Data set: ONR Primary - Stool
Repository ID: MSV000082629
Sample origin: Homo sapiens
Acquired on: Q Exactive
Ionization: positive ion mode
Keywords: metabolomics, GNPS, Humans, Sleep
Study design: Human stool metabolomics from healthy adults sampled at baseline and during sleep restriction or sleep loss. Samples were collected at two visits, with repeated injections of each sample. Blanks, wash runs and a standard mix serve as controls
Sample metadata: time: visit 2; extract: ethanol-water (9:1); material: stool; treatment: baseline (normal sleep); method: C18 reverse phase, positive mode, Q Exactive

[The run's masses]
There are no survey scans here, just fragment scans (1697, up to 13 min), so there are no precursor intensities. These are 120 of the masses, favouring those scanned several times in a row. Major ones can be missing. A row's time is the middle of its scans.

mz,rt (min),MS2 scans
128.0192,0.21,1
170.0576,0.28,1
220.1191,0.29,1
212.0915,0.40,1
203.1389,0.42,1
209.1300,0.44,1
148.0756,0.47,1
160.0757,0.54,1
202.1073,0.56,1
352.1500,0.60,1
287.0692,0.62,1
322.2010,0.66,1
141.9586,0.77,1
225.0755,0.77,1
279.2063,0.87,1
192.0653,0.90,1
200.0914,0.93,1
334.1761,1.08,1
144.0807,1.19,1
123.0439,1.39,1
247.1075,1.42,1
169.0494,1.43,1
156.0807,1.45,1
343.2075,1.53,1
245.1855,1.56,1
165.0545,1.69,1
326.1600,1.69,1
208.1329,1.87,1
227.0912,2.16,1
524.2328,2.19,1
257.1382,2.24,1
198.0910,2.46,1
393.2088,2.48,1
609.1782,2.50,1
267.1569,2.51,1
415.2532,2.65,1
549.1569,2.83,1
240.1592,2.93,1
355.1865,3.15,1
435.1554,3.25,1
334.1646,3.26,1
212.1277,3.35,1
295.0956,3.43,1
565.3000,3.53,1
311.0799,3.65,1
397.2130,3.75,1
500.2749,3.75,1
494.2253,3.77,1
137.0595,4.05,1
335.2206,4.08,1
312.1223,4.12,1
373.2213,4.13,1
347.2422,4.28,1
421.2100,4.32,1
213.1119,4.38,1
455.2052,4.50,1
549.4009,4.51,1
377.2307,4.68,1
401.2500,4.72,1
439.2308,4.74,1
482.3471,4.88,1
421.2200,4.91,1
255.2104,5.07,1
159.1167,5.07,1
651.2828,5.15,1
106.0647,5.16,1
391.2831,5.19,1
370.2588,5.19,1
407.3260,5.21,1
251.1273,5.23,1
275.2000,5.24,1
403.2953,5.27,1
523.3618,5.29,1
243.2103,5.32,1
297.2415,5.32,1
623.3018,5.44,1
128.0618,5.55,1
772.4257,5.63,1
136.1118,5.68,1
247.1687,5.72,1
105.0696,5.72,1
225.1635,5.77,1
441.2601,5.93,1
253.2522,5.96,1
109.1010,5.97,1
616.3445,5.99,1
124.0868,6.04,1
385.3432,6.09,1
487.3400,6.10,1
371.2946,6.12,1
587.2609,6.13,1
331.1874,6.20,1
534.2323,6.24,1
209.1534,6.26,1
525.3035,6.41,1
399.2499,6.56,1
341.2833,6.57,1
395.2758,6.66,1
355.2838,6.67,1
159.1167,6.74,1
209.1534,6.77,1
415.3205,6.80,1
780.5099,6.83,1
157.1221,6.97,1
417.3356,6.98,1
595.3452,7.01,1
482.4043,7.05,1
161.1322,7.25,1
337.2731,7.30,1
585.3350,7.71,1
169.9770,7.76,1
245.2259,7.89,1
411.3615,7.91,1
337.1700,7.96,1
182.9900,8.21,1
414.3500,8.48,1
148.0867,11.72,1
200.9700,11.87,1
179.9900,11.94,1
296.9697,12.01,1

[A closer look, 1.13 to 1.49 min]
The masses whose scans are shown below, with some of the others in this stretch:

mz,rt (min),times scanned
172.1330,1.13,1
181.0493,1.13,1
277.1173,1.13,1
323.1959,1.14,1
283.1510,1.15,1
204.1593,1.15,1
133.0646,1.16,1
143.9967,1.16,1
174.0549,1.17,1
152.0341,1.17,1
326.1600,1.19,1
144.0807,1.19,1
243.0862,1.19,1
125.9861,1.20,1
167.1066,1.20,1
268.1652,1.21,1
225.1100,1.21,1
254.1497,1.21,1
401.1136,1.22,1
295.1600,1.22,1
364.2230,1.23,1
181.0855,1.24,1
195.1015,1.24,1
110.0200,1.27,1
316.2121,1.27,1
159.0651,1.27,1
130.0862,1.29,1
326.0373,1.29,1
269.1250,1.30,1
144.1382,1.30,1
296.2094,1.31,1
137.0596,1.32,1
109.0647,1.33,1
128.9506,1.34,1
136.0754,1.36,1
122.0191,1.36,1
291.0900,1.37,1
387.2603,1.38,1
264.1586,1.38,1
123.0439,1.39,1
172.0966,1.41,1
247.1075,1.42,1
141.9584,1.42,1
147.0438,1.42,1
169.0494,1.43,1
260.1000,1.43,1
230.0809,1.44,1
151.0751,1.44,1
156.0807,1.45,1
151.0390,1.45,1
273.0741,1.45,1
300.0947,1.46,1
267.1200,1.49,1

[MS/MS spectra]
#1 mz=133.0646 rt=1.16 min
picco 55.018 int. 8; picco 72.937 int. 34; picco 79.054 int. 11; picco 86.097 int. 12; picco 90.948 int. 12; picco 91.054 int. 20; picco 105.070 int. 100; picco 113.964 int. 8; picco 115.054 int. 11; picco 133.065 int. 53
Precursor loses H2O to 115.054, CO to 105.070, C2H2O to 91.054. Fragments with one fitting formula: 115.054 C9H7+, 105.070 C8H9+, 91.054 C7H7+, 86.097 C5H12N+, 79.054 C6H7+, 55.018 C3H3O+. Commonly read as 91.054 (benzyl or tropylium), though other structures fit.

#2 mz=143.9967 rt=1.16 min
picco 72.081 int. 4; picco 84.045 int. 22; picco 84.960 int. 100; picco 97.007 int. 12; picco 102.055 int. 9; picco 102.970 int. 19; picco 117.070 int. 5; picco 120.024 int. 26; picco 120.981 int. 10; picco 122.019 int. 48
Reads as inorganic or metal-containing ion. A better scan would help confirm this. Confidence 0.78.

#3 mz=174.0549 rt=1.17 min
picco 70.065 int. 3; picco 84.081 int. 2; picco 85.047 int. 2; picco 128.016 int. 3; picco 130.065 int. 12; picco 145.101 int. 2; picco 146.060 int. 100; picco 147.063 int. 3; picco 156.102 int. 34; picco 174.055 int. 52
Ion C10H8NO2+, likely [M+H]+ of C10H7NO2; structure open. Confidence 0.96.
Chance of each structure for C10H7NO2 [M+H]+: 2-quinolinecarboxylic acid, O=C(O)c1ccc2ccccc2n1 0.47 | not listed 0.53
Assigned peaks: 174.055 C10H8NO2+ (precursor) | 146.060 C9H8NO+ (loss of CO) | 130.065 C9H8N+ (loss of CO2)

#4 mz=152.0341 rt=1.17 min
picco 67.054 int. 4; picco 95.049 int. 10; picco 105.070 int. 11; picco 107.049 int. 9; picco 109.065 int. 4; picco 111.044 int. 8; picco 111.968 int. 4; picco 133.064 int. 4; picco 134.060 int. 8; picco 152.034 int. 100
Not annotated.

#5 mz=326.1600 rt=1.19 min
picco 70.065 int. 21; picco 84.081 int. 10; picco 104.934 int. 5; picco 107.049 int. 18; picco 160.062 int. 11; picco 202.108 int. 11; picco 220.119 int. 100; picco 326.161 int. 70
Fragments with one fitting formula: 160.062 C7H6N5+, 107.049 C7H7O+, 84.081 C5H10N+, 70.065 C4H8N+. Commonly read as 70.065 (proline immonium), though other structures fit. Ranked ion formulas (unconfirmed): C17H28NOS2+, score 0.47; C17H20N5O2+, score 0.14.

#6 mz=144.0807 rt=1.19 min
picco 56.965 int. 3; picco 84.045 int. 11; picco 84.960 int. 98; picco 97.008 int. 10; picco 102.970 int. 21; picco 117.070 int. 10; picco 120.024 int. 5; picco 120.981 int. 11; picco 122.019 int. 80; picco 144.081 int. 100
Ion formula probably C10H10N+. This spectrum alone may not be enough to confirm it. Much of the strong signal is not assigned to this ion.

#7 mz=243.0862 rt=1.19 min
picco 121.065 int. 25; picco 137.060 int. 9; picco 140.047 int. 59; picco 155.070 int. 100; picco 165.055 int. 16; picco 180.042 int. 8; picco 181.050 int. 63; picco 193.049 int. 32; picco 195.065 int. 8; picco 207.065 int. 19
Ion C11H15O6+, likely [M+H]+ of C11H14O6; structure open. Confidence 0.96.
Chance of each structure for C11H14O6 [M+H]+: 2,3-dihydroxy-1-(4-hydroxy-3,5-dimethoxyphenyl)propan-1-one, COc1cc(C(=O)C(O)CO)cc(OC)c1O 0.48 | methyl 2-hydroxy-2-(4-hydroxy-3,5-dimethoxyphenyl)acetate, COC(=O)C(O)c1cc(OC)c(O)c(OC)c1 0.04 | not listed 0.48
Assigned peaks: 207.065 C11H11O4+ (loss of 2 H2O) | 195.065 C10H11O4+ (loss of CH4O2) | 193.049 C10H9O4+ | 181.050 C9H9O4+ (loss of C2H6O2) | 165.055 C9H9O3+ (loss of C2H6O3) | 155.070 C8H11O3+ (loss of C3H4O3) | 140.047 C7H8O3+• | 137.060 C8H9O2+ | 121.065 C8H9O+

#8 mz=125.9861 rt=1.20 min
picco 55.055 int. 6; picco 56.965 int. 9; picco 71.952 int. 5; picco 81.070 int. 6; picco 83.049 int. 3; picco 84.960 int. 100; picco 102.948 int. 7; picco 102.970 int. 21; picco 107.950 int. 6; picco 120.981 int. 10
Likely calcium adduct ion: CaC3H4NO2+. Confidence 0.65.

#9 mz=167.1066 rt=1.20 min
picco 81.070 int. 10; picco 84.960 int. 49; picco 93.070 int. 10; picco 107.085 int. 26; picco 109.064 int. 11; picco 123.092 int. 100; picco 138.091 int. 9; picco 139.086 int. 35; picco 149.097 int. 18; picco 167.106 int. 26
Ion C10H15O2+, likely [M+H]+ of C10H14O2; structure open.

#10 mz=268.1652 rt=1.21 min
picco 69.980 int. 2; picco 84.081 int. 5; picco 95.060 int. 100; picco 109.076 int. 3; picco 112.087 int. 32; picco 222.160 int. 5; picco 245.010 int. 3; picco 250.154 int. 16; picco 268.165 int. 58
Ion C13H22N3O3+, likely [M+H]+ of C13H21N3O3; structure open. Confidence 0.99.
Chance of each structure for C13H21N3O3 [M+H]+: O=C(O)CCCCCCC(=O)NCCc1cnc[nH]1 (in silico) 0.18 | not listed 0.82
Assigned peaks: 268.165 C13H22N3O3+ (precursor) | 222.160 C12H20N3O+ (loss of CH2O2) | 112.087 C5H10N3+ | 95.060 C5H7N2+ | 84.081 C5H10N+

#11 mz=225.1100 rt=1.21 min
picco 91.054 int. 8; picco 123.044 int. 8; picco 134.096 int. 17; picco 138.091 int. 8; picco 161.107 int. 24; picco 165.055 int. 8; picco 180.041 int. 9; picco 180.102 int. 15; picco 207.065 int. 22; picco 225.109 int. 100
Fragments with one fitting formula: 161.107 C10H13N2+, 134.096 C9H12N+, 123.044 C7H7O2+.

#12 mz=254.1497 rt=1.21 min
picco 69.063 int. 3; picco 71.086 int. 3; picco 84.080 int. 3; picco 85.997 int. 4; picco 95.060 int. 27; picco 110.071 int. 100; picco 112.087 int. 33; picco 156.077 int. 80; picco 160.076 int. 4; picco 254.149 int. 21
Likely 2-(hexanoylamino)-3-(1H-imidazol-5-yl)propanoic acid, CCCCCC(=O)NC(Cc1cnc[nH]1)C(=O)O or a close isomer (C12H19N3O3, [M+H]+). Confidence 0.71.
Assigned peaks: 254.149 C12H20N3O3+ (precursor) | 156.077 C6H10N3O2+ (loss of C6H10O) | 112.087 C5H10N3+ | 110.071 C5H8N3+ | 95.060 C5H7N2+

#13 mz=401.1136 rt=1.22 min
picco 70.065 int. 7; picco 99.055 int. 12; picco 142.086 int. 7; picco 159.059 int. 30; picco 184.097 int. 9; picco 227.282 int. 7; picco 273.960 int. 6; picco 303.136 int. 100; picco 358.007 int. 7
Tentatively S-acetylphosphopantotheine, CC(=O)SCCNC(=O)CCNC(=O)C(O)C(C)(C)COP(=O)(O)O (C13H25N2O8PS, [M+H]+). Confidence 0.63. Likely class: Carboxylic acids and derivatives.
Chance of each structure for C13H25N2O8PS [M+H]+: S-acetylphosphopantotheine, CC(=O)SCCNC(=O)CCNC(=O)C(O)C(C)(C)COP(=O)(O)O 0.63 | not listed 0.37
Assigned peaks: 303.136 C13H23N2O4S+ (loss of H3PO4) | 184.097 C9H14NO3+ | 159.059 C6H11N2OS+ | 142.086 C7H12NO2+ | 99.055 C4H7N2O+ | 70.065 C4H8N+

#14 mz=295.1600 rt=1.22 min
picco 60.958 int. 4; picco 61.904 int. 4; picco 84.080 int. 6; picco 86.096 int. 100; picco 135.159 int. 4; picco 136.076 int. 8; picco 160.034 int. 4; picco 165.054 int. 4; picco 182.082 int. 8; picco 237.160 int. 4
Fragments with one fitting formula: 136.076 C8H10NO+, 86.096 C5H12N+, 84.080 C5H10N+. Commonly read as 86.096 (leucine or isoleucine immonium), though other structures fit.

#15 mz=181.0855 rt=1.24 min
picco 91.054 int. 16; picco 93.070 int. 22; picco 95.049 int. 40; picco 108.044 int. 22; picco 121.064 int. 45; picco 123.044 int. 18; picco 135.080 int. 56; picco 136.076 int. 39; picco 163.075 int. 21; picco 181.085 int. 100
Ion formula C10H13O3+; adduct and structure open. Confidence 0.99.
Assigned peaks: 181.085 C10H13O3+ (precursor) | 163.075 C10H11O2+ (loss of H2O) | 135.080 C9H11O+ (loss of CH2O2) | 123.044 C7H7O2+ (loss of C3H6O) | 121.064 C8H9O+ (loss of C2H4O2) | 95.049 C6H7O+ (loss of C4H6O2) | 93.070 C7H9+ (loss of C3H4O3) | 91.054 C7H7+ (loss of C3H6O3)

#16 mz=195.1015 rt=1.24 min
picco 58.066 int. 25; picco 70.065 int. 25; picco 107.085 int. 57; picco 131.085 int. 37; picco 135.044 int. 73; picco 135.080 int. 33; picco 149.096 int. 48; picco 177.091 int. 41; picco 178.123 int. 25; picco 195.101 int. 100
Precursor loses H2O to 177.091, CH2O2 to 149.096, C2H4O2 to 135.080, CH2O2 + H2O to 131.085. Fragments with one fitting formula: 149.096 C10H13O+, 135.080 C9H11O+, 131.085 C10H11+, 107.085 C8H11+, 70.065 C4H8N+, 58.066 C3H8N+. Commonly read as 70.065 (proline immonium), though other structures fit.

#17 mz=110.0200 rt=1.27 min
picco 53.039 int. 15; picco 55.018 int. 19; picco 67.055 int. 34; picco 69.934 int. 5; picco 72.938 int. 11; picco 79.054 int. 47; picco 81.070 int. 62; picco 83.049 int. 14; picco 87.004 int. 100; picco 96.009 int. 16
Fragments with one fitting formula: 55.018 C3H3O+.

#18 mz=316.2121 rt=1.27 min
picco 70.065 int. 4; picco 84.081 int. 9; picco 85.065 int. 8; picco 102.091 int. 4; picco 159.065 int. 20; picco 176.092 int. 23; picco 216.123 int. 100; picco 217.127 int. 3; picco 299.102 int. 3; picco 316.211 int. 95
Tentatively COC(=O)CCC(=O)OCCN1C(C)(C)CC(O)CC1(C)C (C16H29NO5, [M+H]+). Confidence 0.64.
Chance of each structure for C16H29NO5 [M+H]+: COC(=O)CCC(=O)OCCN1C(C)(C)CC(O)CC1(C)C 0.64 | C=C(CC(=O)OC)OOCCN1C(C)(C)CC(O)CC1(C)C 0.06 | COC(=O)CCC(=O)OCCN1C(C)(C)CCC(O)C1(C)C 0.03 | not listed 0.27
Assigned peaks: 316.211 C16H30NO5+ (precursor) | 216.123 C10H18NO4+ | 176.092 C7H14NO4+ | 159.065 C7H11O4+ | 85.065 C5H9O+ | 84.081 C5H10N+

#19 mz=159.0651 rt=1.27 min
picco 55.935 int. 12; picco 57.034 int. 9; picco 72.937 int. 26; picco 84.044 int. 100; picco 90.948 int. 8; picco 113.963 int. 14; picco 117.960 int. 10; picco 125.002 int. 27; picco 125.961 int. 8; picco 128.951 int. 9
Ion formula probably C7H11O4+. Much of the strong signal is not assigned to this ion.

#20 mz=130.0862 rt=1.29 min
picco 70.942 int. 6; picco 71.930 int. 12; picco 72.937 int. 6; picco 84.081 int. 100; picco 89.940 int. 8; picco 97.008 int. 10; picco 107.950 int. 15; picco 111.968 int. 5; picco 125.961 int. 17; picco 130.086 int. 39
Ion C6H12NO2+, likely [M+H]+ of C6H11NO2; structure open. Confidence 0.98.
Chance of each structure for C6H11NO2 [M+H]+: Pipecolic acid, O=C(O)C1CCCCN1 0.24 | N-Methyl-L-proline, CN1CCCC1C(=O)O 0.04 | not listed 0.72
Assigned peaks: 130.086 C6H12NO2+ (precursor) | 84.081 C5H10N+ (loss of CH2O2)

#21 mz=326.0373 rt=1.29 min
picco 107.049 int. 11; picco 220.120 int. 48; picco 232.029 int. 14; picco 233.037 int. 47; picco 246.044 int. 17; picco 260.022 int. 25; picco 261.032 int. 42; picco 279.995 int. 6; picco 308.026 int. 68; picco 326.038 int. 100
Likely Urothion, CSc1c(C(O)CO)sc2nc3nc(N)[nH]c(=O)c3nc12 (C11H11N5O3S2, [M+H]+). Confidence 0.74.
Chance of each structure for C11H11N5O3S2 [M+H]+: Urothion, CSc1c(C(O)CO)sc2nc3nc(N)[nH]c(=O)c3nc12 0.74 | not listed 0.26
Assigned peaks: 326.038 C11H12N5O3S2+ (precursor) | 308.026 C11H10N5O2S2+ (loss of H2O) | 279.995 C9H6N5O2S2+ (loss of C2H6O) | 261.032 C10H7N5O2S+• | 246.044 C10H8N5OS+ (loss of CH4O2S) | 232.029 C9H6N5OS+ (loss of C2H6O2S) | 107.049 C7H7O+

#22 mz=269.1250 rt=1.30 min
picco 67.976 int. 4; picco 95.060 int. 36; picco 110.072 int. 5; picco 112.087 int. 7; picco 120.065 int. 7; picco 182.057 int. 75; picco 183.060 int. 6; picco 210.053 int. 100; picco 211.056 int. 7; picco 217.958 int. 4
Likely Hypaphorine, C[N+](C)(C)C(Cc1c[nH]c2ccccc12)C(=O)O (C14H18N2O2, [M+Na]+). A better scan would help confirm this. Confidence 0.73.
Chance of each structure: Hypaphorine, C[N+](C)(C)C(Cc1c[nH]c2ccccc12)C(=O)O as [M+Na]+ 0.73 | 3-(1H-indol-3-yl)-2-(propylamino)propanoic acid, CCCNC(Cc1c[nH]c2ccccc12)C(=O)O as [M+Na]+ 0.05 | not listed 0.22
Assigned peaks: 210.053 C11H9NNaO2+ (loss of C3H9N) | 182.057 C10H9NNaO+ (loss of C4H9NO) | 95.060 C5H7N2+

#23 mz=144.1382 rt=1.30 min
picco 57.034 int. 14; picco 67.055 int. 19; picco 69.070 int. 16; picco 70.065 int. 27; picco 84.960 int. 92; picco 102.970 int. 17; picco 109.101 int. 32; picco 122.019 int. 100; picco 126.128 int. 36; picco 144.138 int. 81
Ion C8H18NO+, likely [M+H]+ of C8H17NO; structure open.

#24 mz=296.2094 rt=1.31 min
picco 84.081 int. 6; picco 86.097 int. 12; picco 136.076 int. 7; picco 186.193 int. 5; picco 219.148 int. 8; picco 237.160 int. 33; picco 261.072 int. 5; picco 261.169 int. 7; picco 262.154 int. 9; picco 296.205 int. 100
Fragments with one fitting formula: 86.097 C5H12N+, 84.081 C5H10N+. Commonly read as 86.097 (leucine or isoleucine immonium), 84.081 (lysine or pipecolate immonium), though other structures fit.

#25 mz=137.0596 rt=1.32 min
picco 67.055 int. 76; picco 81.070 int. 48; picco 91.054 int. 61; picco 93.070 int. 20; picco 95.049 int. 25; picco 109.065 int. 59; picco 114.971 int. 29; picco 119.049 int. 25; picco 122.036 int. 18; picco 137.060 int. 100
Ion formula C8H9O2+; adduct and structure open. Confidence 1.00.
Assigned peaks: 137.060 C8H9O2+ (precursor) | 122.036 C7H6O2+• | 119.049 C8H7O+ (loss of H2O) | 109.065 C7H9O+ (loss of CO) | 95.049 C6H7O+ (loss of C2H2O) | 93.070 C7H9+ (loss of CO2) | 91.054 C7H7+ (loss of CH2O2) | 81.070 C6H9+ (loss of C2O2) | 67.055 C5H7+ (loss of C3H2O2)

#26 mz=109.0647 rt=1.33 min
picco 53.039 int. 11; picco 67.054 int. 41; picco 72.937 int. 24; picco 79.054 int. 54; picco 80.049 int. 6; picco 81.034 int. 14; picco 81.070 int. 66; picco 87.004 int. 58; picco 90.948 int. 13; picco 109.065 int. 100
Ion C7H9O+, likely [M+H]+ of C7H8O; structure open. Confidence 0.95.
Chance of each structure for C7H8O [M+H]+: 2-Allylfuran, C=CCc1ccco1 0.06 | 3-prop-2-enylfuran, C=CCc1ccoc1 0.04 | not listed 0.90
Assigned peaks: 109.065 C7H9O+ (precursor) | 81.070 C6H9+ (loss of CO) | 81.034 C5H5O+ (loss of C2H4) | 79.054 C6H7+ (loss of CH2O) | 67.054 C5H7+ (loss of C2H2O) | 53.039 C4H5+ (loss of C3H4O)

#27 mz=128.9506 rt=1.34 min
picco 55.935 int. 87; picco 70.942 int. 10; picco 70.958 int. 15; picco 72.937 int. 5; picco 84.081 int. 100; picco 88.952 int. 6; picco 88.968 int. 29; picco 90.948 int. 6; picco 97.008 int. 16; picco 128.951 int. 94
Reads as inorganic or metal-containing ion. Confidence 0.80.

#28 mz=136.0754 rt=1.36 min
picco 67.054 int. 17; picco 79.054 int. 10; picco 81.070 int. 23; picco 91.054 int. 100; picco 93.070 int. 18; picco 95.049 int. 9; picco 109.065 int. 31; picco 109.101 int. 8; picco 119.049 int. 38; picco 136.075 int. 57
Ion formula C8H10NO+; adduct and structure open. Confidence 1.00.
Assigned peaks: 136.075 C8H10NO+ (precursor) | 119.049 C8H7O+ (loss of NH3) | 109.065 C7H9O+ (loss of HCN) | 95.049 C6H7O+ (loss of C2H3N) | 93.070 C7H9+ (loss of HNCO) | 91.054 C7H7+ (loss of CH3NO) | 81.070 C6H9+ (loss of C2HNO) | 79.054 C6H7+ (loss of C2H3NO) | 67.054 C5H7+ (loss of C3H3NO)

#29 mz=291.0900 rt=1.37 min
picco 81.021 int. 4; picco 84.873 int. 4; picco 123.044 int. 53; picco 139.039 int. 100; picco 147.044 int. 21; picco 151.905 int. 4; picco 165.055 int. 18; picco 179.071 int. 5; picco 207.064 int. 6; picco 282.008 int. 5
Fragments with one fitting formula: 139.039 C7H7O3+, 123.044 C7H7O2+. Ranked ion formulas (unconfirmed): C15H16ClN2O2+, score 0.23.

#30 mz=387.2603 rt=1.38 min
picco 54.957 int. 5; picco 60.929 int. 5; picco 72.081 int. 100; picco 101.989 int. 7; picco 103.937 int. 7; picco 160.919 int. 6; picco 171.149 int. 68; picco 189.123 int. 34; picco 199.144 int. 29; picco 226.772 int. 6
Ion C18H35N4O5+, likely [M+H]+ of C18H34N4O5; structure open. Confidence 0.97.
Chance of each structure for C18H34N4O5 [M+H]+: CC(NC(=O)C(NC(=O)C(NC(=O)C(N)C(C)C)C(C)C)C(C)C)C(=O)O (in silico) 0.14 | not listed 0.86
Assigned peaks: 199.144 C10H19N2O2+ | 189.123 C8H17N2O3+ | 171.149 C9H19N2O+ | 72.081 C4H10N+

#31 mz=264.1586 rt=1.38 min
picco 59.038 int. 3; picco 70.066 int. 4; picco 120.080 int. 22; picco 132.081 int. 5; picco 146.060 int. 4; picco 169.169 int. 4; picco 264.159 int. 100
Ion C15H22NO3+, likely [M+H]+ of C15H21NO3; structure open. Confidence 0.85.
Assigned peaks: 264.159 C15H22NO3+ (precursor) | 146.060 C9H8NO+ | 132.081 C9H10N+ | 120.080 C8H10N+ | 70.066 C4H8N+

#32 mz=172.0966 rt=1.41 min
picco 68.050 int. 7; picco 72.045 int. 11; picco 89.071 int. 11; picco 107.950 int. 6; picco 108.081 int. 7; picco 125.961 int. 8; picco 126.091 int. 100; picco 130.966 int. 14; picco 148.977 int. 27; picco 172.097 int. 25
Ion formula C8H14NO3+; adduct and structure open. Confidence 1.00.
Assigned peaks: 172.097 C8H14NO3+ (precursor) | 126.091 C7H12NO+ (loss of CH2O2) | 108.081 C7H10N+ (loss of CH2O2 + H2O) | 72.045 C3H6NO+ | 68.050 C4H6N+

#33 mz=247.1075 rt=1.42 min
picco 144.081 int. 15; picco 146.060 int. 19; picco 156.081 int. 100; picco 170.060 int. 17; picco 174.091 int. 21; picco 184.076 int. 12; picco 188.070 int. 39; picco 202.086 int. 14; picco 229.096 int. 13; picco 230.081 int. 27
Ion C13H15N2O3+, likely [M+H]+ of C13H14N2O3; structure open. Confidence 0.94.
Chance of each structure for C13H14N2O3 [M+H]+: O=C(O)C1Cc2c([nH]c3ccccc23)C(CO)N1 0.43 | 2-amino-5-(1H-indol-3-yl)-4-oxopentanoic acid, NC(CC(=O)Cc1c[nH]c2ccccc12)C(=O)O 0.04 | not listed 0.53
Assigned peaks: 230.081 C13H12NO3+ (loss of NH3) | 229.096 C13H13N2O2+ (loss of H2O) | 202.086 C12H12NO2+ (loss of CH3NO) | 188.070 C11H10NO2+ (loss of C2H5NO) | 184.076 C12H10NO+ (loss of CH5NO2) | 174.091 C11H12NO+ (loss of C2H3NO2) | 170.060 C11H8NO+ (loss of C2H7NO2) | 156.081 C11H10N+ (loss of C2H5NO3) | 146.060 C9H8NO+ | 144.081 C10H10N+

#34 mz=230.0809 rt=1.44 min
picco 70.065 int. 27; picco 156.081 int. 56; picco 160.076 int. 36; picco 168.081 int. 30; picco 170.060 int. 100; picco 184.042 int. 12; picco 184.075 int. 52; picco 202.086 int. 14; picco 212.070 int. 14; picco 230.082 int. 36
Elutes with scan 33, and together they fit one molecule, C13H14N2O3, as [M+H]+ there and [M+H-NH3]+ here. So this ion is probably C13H12NO3+.
Assigned peaks: 230.082 C13H12NO3+ (precursor) | 212.070 C13H10NO2+ (loss of H2O) | 202.086 C12H12NO2+ (loss of CO) | 184.075 C12H10NO+ (loss of CH2O2) | 170.060 C11H8NO+ (loss of C2H4O2) | 168.081 C12H10N+ (loss of CH2O3) | 160.076 C10H10NO+ (loss of C3H2O2) | 156.081 C11H10N+ (loss of C2H2O3)

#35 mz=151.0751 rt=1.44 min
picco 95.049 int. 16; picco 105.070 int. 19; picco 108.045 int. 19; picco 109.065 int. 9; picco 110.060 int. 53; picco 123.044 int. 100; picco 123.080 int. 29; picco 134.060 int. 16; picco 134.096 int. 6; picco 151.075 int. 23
Ion formula C9H11O2+; adduct and structure open. Confidence 0.94.
Assigned peaks: 151.075 C9H11O2+ (precursor) | 123.080 C8H11O+ (loss of CO) | 123.044 C7H7O2+ (loss of C2H4) | 109.065 C7H9O+ (loss of C2H2O) | 105.070 C8H9+ (loss of CH2O2) | 95.049 C6H7O+ (loss of C3H4O)

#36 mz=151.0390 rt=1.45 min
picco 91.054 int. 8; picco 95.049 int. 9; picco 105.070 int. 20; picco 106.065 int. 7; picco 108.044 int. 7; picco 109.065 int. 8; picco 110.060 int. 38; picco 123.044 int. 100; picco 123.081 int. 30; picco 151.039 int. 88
Ion formula C8H7O3+; adduct and structure open. Confidence 1.00.
Chance of each structure: 2,6-bis(hydroxymethyl)cyclohexa-2,5-diene-1,4-dione, O=C1C=C(CO)C(=O)C(CO)=C1 as [M+H-H2O]+ 0.07 | 4-methyl-3,6-dioxocyclohexa-1,4-diene-1-carbaldehyde, CC1=CC(=O)C(C=O)=CC1=O as [M+H]+ 0.04 | 3,5-dihydroxy-4,6-dimethylcyclohexa-3,5-diene-1,2-dione, CC1=C(O)C(=O)C(=O)C(C)=C1O as [M+H-H2O]+ 0.03 | not listed 0.86
Assigned peaks: 151.039 C8H7O3+ (precursor) | 123.044 C7H7O2+ (loss of CO) | 95.049 C6H7O+ (loss of C2O2)

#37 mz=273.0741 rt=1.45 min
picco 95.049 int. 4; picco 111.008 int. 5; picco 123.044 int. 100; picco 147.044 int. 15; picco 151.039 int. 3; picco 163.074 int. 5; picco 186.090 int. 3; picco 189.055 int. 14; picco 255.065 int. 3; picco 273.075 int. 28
Ion formula C15H13O5+; adduct and structure open. Confidence 1.00.
Assigned peaks: 273.075 C15H13O5+ (precursor) | 189.055 C11H9O3+ (loss of C4H4O2) | 147.044 C9H7O2+ | 123.044 C7H7O2+ | 111.008 C5H3O3+ | 95.049 C6H7O+

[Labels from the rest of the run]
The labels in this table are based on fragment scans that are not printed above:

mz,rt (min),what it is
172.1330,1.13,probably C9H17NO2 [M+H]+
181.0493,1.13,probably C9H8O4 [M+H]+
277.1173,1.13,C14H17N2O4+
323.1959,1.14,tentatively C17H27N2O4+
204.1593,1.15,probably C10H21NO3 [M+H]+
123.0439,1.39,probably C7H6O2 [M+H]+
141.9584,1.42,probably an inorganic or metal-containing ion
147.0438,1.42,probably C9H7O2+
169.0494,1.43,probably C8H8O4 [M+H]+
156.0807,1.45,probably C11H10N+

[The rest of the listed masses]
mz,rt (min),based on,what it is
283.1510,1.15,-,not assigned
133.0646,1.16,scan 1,not assigned
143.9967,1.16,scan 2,probably an inorganic or metal-containing ion
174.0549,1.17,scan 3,probably C10H7NO2 [M+H]+
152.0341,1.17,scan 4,not assigned
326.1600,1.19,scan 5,not assigned
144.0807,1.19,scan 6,tentatively C10H10N+ (the spectrum may be mixed)
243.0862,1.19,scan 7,probably C11H14O6 [M+H]+
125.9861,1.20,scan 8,probably a calcium adduct ion
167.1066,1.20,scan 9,probably C10H14O2 [M+H]+
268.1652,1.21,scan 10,probably C13H21N3O3 [M+H]+
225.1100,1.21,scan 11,not assigned
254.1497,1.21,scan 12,"likely 2-(hexanoylamino)-3-(1H-imidazol-5-yl)propanoic acid or an isomer, C12H19N3O3 [M+H]+"
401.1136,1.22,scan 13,"tentatively S-acetylphosphopantotheine, C13H25N2O8PS [M+H]+"
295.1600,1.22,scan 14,not assigned
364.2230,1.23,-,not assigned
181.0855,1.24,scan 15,C10H13O3+
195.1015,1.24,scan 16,not assigned
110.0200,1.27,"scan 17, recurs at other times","not assigned (perhaps background, or a peak's tail)"
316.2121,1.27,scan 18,"tentatively COC(=O)CCC(=O)OCCN1C(C)(C)CC(O)CC1(C)C, C16H29NO5 [M+H]+, usually a lab contaminant"
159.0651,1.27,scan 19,tentatively C7H11O4+ (the spectrum may be mixed)
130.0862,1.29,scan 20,probably C6H11NO2 [M+H]+
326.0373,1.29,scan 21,"likely Urothion, C11H11N5O3S2 [M+H]+"
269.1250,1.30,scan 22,"likely Hypaphorine, C14H18N2O2 [M+Na]+"
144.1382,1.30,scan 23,probably C8H17NO [M+H]+
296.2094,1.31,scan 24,not assigned
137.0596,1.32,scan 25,C8H9O2+
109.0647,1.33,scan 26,probably C7H8O [M+H]+
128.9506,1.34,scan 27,probably an inorganic or metal-containing ion
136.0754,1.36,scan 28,C8H10NO+
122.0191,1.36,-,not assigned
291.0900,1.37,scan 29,not assigned
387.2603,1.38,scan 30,probably C18H34N4O5 [M+H]+
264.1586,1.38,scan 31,probably C15H21NO3 [M+H]+
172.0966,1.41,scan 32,C8H14NO3+
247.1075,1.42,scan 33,probably C13H14N2O3 [M+H]+
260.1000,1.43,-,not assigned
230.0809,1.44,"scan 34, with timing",probably [M+H-NH3]+ of the molecule that gives 247.1075 (C13H14N2O3)
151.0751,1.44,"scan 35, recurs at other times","C9H11O2+ (perhaps background, or a peak's tail)"
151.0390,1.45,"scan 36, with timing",probably [M+H-H2O]+ of the molecule that gives 169.0494 (C8H8O4)
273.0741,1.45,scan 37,C15H13O5+
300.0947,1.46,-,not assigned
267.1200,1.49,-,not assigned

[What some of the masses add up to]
- At 1.42 min, 2 masses probably come from one molecule, C13H14N2O3: 247.1075 [M+H]+ and 230.0809 [M+H-NH3]+.
- At 1.43 min, 2 masses probably come from one molecule, C8H8O4: 169.0494 [M+H]+ and 151.0390 [M+H-H2O]+.